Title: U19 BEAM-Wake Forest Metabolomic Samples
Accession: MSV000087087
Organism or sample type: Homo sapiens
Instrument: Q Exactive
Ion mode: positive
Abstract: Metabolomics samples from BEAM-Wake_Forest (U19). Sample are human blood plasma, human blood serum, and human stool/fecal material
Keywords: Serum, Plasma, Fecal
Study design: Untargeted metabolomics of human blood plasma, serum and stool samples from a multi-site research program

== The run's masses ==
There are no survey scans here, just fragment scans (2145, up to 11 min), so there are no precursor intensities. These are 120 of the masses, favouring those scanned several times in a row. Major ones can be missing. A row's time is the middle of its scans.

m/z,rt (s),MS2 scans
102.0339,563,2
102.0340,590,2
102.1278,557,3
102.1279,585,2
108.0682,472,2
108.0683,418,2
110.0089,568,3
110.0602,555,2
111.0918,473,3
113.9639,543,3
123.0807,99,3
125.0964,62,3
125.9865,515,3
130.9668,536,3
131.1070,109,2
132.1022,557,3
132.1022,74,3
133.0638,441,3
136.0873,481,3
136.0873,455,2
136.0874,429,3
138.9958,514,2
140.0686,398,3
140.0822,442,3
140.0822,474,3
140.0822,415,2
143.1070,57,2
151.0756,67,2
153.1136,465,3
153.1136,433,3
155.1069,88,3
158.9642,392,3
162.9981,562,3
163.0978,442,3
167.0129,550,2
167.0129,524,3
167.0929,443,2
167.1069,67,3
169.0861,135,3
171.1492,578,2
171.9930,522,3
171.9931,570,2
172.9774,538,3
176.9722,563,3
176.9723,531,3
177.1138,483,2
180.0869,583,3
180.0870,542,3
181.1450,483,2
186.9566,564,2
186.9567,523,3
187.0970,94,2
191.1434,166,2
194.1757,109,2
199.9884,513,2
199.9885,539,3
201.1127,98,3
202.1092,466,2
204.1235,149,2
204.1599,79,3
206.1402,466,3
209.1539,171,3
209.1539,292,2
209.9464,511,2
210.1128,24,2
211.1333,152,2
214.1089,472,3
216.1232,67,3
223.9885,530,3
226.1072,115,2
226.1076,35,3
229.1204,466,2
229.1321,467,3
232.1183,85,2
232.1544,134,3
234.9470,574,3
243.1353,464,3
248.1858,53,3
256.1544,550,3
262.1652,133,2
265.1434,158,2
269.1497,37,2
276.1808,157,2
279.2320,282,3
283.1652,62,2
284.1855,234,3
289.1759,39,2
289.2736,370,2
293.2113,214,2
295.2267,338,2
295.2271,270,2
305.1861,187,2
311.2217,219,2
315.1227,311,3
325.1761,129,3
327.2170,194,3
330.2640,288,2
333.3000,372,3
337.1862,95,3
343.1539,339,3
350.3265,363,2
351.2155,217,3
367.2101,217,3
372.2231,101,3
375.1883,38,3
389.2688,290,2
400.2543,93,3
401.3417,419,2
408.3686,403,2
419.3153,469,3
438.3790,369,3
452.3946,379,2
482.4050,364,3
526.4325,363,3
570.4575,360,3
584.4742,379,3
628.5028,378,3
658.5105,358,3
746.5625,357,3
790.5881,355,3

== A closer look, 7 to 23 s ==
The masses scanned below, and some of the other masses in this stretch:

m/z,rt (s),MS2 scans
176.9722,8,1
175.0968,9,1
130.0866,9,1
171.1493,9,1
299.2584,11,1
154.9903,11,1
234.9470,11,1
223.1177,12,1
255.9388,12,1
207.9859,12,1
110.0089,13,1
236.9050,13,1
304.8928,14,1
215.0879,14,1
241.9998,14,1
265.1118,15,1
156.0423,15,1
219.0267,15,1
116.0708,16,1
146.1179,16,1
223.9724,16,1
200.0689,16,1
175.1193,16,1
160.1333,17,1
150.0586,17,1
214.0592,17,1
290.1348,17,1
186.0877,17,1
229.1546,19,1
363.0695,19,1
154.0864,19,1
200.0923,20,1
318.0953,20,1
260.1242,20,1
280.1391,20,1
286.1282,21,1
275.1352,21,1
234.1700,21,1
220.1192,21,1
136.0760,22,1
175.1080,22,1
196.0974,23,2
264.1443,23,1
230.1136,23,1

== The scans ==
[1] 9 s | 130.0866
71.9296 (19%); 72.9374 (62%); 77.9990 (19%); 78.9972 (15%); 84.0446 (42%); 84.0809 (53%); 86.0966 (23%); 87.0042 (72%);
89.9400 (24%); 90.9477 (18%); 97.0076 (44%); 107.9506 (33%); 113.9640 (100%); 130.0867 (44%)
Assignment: Assigned ions: 86.0966 C5H12N+, 84.0809 C5H10N+, 84.0446 C4H6NO+. C6H12NO2+; most likely C6H11NO2 as [M+H]+. No structure assigned. Some main peaks are unassigned, so the spectrum may be mixed.

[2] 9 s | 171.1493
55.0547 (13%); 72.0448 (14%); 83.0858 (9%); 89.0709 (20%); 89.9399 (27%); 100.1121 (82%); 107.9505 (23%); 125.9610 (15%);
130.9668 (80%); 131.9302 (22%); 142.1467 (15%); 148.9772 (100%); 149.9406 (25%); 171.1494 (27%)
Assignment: Fragment formulas: 100.1121 C6H14N+, 89.0709 C3H9N2O+, 72.0448 C3H6NO+. C9H19N2O+; most likely C9H18N2O as [M+H]+. No structure assigned. Some main peaks are unassigned, so the spectrum may be mixed.

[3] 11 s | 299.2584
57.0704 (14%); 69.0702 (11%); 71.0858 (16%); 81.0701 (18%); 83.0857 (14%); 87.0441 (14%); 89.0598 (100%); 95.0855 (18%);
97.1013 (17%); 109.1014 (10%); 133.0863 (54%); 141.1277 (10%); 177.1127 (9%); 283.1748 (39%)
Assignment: Fragments: 95.0855 C7H11+, 81.0701 C6H9+. C18H35O3+; most likely C18H34O3 as [M+H]+. No structure assigned. Estimated probability 0.85.

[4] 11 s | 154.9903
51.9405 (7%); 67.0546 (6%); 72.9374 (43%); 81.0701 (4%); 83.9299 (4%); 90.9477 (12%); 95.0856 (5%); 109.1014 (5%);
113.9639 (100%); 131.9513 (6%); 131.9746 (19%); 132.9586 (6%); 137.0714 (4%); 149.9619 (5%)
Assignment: Likely inorganic or metal-containing ion. Estimated probability 0.80.

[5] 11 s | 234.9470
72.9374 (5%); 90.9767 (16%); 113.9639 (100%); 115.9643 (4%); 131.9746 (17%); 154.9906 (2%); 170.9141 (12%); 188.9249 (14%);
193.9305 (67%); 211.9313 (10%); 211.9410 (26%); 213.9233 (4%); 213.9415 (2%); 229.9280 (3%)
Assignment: Likely inorganic or metal-containing ion. Estimated probability 0.80.

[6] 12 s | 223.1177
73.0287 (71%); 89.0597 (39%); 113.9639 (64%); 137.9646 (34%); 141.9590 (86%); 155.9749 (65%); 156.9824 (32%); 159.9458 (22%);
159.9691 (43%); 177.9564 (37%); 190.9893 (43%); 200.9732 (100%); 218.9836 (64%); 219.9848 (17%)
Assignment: Composition C9H19O6+; not identified further. A better scan would help confirm this. Some main peaks are unassigned, so the spectrum may be mixed.

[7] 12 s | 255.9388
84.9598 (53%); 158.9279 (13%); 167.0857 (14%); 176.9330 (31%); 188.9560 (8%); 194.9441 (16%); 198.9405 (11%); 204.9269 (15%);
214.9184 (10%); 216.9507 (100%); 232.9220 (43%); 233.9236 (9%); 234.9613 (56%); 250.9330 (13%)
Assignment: Likely inorganic or metal-containing ion. Estimated probability 0.80.

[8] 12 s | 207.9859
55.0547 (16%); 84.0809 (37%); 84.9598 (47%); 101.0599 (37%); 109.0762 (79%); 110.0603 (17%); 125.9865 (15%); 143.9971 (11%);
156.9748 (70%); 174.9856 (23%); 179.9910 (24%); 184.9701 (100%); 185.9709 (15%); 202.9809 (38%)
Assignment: Likely inorganic or metal-containing ion. A better scan would help confirm this. Estimated probability 0.78.

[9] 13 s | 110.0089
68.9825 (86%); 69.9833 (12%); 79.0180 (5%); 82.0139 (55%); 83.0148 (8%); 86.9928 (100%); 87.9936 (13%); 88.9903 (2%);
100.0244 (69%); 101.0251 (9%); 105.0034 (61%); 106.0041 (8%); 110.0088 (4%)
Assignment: Probably not a sample metabolite as such: magnesium adduct ion, MgC3H4NO2+. Estimated probability 0.96.

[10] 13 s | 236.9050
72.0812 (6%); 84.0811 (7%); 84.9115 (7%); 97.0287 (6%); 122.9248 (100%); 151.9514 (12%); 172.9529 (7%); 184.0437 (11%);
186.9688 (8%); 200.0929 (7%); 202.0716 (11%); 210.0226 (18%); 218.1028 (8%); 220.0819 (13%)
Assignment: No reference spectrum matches. Formula: undetermined.

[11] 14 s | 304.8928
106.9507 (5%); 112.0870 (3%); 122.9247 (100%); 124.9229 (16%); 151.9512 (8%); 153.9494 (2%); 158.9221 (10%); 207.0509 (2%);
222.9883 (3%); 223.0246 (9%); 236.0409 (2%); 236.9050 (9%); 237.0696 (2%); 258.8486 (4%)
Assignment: Likely inorganic or metal-containing ion. Estimated probability 0.80.

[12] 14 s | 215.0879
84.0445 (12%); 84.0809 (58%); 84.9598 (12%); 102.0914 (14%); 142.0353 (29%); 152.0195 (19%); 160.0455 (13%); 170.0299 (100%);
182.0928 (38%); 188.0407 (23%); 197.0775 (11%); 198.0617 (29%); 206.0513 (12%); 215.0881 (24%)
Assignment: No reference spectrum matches. Formula: undetermined. Losses from the precursor: NH3 to 198.0617, H2O to 197.0775, C2H7N to 170.0299.

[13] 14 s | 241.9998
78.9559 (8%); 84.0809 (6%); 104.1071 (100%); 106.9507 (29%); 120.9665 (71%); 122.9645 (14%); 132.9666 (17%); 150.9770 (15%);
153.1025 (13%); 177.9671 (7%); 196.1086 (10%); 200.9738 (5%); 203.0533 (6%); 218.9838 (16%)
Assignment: Likely inorganic or metal-containing ion. A better scan would help confirm this. Estimated probability 0.78.

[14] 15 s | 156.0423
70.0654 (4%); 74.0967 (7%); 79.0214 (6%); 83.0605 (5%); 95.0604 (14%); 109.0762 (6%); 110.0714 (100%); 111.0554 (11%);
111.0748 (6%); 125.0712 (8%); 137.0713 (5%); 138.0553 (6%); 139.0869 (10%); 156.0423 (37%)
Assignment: Best ion formula, uncertain: C3H11NO4P+. This spectrum alone may not be enough to confirm it. Some main peaks are unassigned, so the spectrum may be mixed.

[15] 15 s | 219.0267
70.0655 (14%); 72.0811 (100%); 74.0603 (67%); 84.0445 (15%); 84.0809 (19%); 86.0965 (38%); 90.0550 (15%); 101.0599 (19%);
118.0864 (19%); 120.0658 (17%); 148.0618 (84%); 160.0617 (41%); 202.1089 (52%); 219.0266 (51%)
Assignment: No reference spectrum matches. Formula: undetermined. By mass alone: 90.0550 C3H8NO2+, 84.0445 C4H6NO+, 74.0603 C3H8NO+, 70.0655 C4H8N+. Possible markers: 84.0445 (glutamate or glutamine fragment).

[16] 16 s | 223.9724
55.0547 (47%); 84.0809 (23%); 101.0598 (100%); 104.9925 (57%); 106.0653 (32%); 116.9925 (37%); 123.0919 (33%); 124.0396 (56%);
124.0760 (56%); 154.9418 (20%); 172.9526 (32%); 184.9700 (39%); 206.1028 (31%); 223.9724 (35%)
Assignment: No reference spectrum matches. Formula: undetermined.

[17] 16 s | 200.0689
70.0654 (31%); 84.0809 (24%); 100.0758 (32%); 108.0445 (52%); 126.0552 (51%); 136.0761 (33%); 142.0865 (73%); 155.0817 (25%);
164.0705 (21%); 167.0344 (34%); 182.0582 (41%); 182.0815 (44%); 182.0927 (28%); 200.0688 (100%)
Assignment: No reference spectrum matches. Formula: undetermined. Losses from the precursor: H2O to 182.0582. By mass alone: 136.0761 C8H10NO+, 126.0552 C6H8NO2+, 108.0445 C6H6NO+, 70.0654 C4H8N+. Possible markers: 136.0761 (tyrosine immonium), 70.0654 (proline immonium).

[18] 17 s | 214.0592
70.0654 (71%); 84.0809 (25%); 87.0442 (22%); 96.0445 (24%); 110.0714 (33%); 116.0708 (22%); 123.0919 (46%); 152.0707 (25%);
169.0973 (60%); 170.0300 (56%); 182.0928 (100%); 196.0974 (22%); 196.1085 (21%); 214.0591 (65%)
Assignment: Best ion formula, uncertain: C6H13KN3O3+. A better scan would help confirm this.

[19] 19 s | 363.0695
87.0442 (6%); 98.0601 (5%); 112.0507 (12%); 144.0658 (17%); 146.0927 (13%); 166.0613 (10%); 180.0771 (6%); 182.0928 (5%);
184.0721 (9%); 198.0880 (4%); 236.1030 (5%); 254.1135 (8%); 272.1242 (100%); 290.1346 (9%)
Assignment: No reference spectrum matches. Formula: undetermined. By mass alone: 146.0927 C5H12N3O2+, 144.0658 C6H10NO3+, 112.0507 C4H6N3O+, 98.0601 C5H8NO+, 87.0442 C4H7O2+.

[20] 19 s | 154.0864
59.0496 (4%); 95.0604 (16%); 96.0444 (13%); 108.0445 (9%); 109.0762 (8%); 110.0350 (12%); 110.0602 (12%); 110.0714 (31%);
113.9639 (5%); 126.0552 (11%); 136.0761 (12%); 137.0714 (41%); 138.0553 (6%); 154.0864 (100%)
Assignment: Peaks explained: 136.0761 C8H10NO+, 96.0444 C5H6NO+. Best ion formula, uncertain: C8H12NO2+.

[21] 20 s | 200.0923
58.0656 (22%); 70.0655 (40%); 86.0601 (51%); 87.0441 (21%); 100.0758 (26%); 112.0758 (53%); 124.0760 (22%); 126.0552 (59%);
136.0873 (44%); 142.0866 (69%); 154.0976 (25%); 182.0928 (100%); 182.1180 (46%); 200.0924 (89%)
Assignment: Best ion formula, uncertain: C9H14NO4+. This spectrum alone may not be enough to confirm it. Estimated probability 0.63.

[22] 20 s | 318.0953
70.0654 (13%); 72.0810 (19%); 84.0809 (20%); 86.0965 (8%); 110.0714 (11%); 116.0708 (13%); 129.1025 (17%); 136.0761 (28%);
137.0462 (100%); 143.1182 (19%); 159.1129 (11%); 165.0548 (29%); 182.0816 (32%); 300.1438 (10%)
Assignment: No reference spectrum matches. Formula: undetermined. By mass alone: 143.1182 C7H15N2O+, 137.0462 C5H5N4O+, 136.0761 C8H10NO+, 84.0809 C5H10N+, 72.0810 C4H10N+. Possible markers: 136.0761 (tyrosine immonium), 84.0809 (lysine or pipecolate immonium).

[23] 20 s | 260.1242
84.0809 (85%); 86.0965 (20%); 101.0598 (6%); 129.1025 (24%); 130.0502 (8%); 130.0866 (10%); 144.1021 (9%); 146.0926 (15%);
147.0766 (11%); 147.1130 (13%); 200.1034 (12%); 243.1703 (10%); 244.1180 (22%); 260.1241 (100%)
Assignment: Fragment formulas: 129.1025 C6H13N2O+, 86.0965 C5H12N+, 84.0809 C5H10N+. C10H18N3O5+; most likely C10H17N3O5 as [M+H]+. No structure assigned. Estimated probability 0.97. Class: Carboxylic acids and derivatives.

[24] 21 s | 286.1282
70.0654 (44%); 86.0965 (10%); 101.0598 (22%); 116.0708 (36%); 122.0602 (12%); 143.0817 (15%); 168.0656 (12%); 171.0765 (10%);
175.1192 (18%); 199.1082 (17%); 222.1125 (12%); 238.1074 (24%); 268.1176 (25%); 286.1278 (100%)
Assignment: Best ion formula, uncertain: C13H20NO6+. A better scan would help confirm this. Estimated probability 0.80.
Possible structures for C13H19NO6 [M+H]+ (probability): 37% 5-hydroxymethyl-2-furoylcarnitine, C[N+](C)(C)CC(CC(=O)[O-])OC(=O)c1ccc(CO)o1 | 5% C=C(C(=C)C(=O)OC(CC(=O)[O-])C[N+](C)(C)C)C(=O)O | 58% none of these

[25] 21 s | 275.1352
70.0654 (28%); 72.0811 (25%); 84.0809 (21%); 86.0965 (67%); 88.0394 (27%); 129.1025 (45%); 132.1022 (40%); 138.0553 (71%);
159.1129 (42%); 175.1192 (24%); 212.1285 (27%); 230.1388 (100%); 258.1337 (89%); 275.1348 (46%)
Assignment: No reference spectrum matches. Formula: undetermined. By mass alone: 159.1129 C7H15N2O2+, 138.0553 C7H8NO2+, 132.1022 C6H14NO2+, 129.1025 C6H13N2O+, 86.0965 C5H12N+. Possible markers: 86.0965 (leucine or isoleucine immonium).

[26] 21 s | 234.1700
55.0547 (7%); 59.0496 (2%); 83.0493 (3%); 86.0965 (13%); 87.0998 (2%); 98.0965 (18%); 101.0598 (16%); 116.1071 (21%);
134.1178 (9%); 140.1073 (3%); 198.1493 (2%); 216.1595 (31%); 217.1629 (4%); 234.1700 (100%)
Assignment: Fragment formulas: 216.1595 C11H22NO3+, 134.1178 C6H16NO2+, 116.1071 C6H14NO+, 101.0598 C5H9O2+, 98.0965 C6H12N+, 86.0965 C5H12N+. C11H24NO4+; most likely C11H23NO4 as [M+H]+. No structure assigned. Estimated probability 0.98.
Possible structures for C11H23NO4 [M+H]+ (probability): 11% CC(O)CN(CCCCC(=O)O)CC(C)O (in silico) | 89% none of these

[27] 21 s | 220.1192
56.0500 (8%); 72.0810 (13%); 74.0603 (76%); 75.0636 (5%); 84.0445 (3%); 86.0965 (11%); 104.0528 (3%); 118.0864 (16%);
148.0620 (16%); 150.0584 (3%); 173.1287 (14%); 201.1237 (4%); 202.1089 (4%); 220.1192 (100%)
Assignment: Assigned product ions: 148.0620 C6H6N5+, 74.0603 C3H8NO+, 72.0810 C4H10N+. [M+H]+ of C10H13N5O; best candidate, uncertain: Zeatin, CC(=CCNc1nc[nH]c2ncnc1-2)CO. Estimated probability 0.63.
Possible structures for C10H13N5O [M+H]+ (probability): 63% Zeatin, CC(=CCNc1nc[nH]c2ncnc1-2)CO | 4% 1-(7H-purin-6-yl)piperidin-4-ol, OC1CCN(c2ncnc3nc[nH]c23)CC1 | 33% none of these

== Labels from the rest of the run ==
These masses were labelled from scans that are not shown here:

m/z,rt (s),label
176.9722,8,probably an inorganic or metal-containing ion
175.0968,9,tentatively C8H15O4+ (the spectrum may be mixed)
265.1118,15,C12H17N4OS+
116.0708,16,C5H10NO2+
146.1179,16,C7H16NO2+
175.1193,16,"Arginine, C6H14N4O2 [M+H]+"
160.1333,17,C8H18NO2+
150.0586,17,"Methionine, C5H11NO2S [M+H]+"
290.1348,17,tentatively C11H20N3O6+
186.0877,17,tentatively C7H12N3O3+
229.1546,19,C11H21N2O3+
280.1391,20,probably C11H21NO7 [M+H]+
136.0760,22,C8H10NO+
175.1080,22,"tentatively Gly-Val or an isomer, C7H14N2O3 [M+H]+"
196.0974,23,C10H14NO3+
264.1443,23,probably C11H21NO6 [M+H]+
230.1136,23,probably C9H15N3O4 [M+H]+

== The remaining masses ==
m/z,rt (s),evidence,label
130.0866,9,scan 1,probably C6H11NO2 [M+H]+ (the spectrum may be mixed)
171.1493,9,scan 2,probably C9H18N2O [M+H]+ (the spectrum may be mixed)
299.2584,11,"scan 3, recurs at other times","probably C18H34O3 [M+H]+ (perhaps background, or a peak's tail)"
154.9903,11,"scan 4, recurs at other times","probably an inorganic or metal-containing ion (perhaps background, or a peak's tail)"
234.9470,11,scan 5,probably an inorganic or metal-containing ion
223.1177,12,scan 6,probably C9H19O6+ (the spectrum may be mixed)
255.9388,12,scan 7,probably an inorganic or metal-containing ion
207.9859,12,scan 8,probably an inorganic or metal-containing ion
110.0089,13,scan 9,probably a magnesium adduct ion
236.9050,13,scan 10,not assigned
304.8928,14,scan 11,probably an inorganic or metal-containing ion
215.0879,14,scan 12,not assigned
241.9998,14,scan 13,probably an inorganic or metal-containing ion
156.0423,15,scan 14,tentatively C3H11NO4P+ (the spectrum may be mixed)
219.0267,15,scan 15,not assigned
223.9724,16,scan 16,not assigned
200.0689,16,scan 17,not assigned
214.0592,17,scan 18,tentatively C6H13KN3O3+
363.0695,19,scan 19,not assigned
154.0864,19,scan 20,tentatively C8H12NO2+
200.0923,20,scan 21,tentatively C9H14NO4+
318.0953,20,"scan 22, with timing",probably [M+K]+ of the molecule that gives 280.1391 (C11H21NO7)
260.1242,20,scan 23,probably C10H17N3O5 [M+H]+
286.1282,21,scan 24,tentatively C13H20NO6+
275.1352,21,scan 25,not assigned
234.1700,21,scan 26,probably C11H23NO4 [M+H]+
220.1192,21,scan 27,"tentatively Zeatin, C10H13N5O [M+H]+"

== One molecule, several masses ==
- At 20 s, 2 masses probably come from one molecule, C11H21NO7: 280.1391 [M+H]+ and 318.0953 [M+K]+.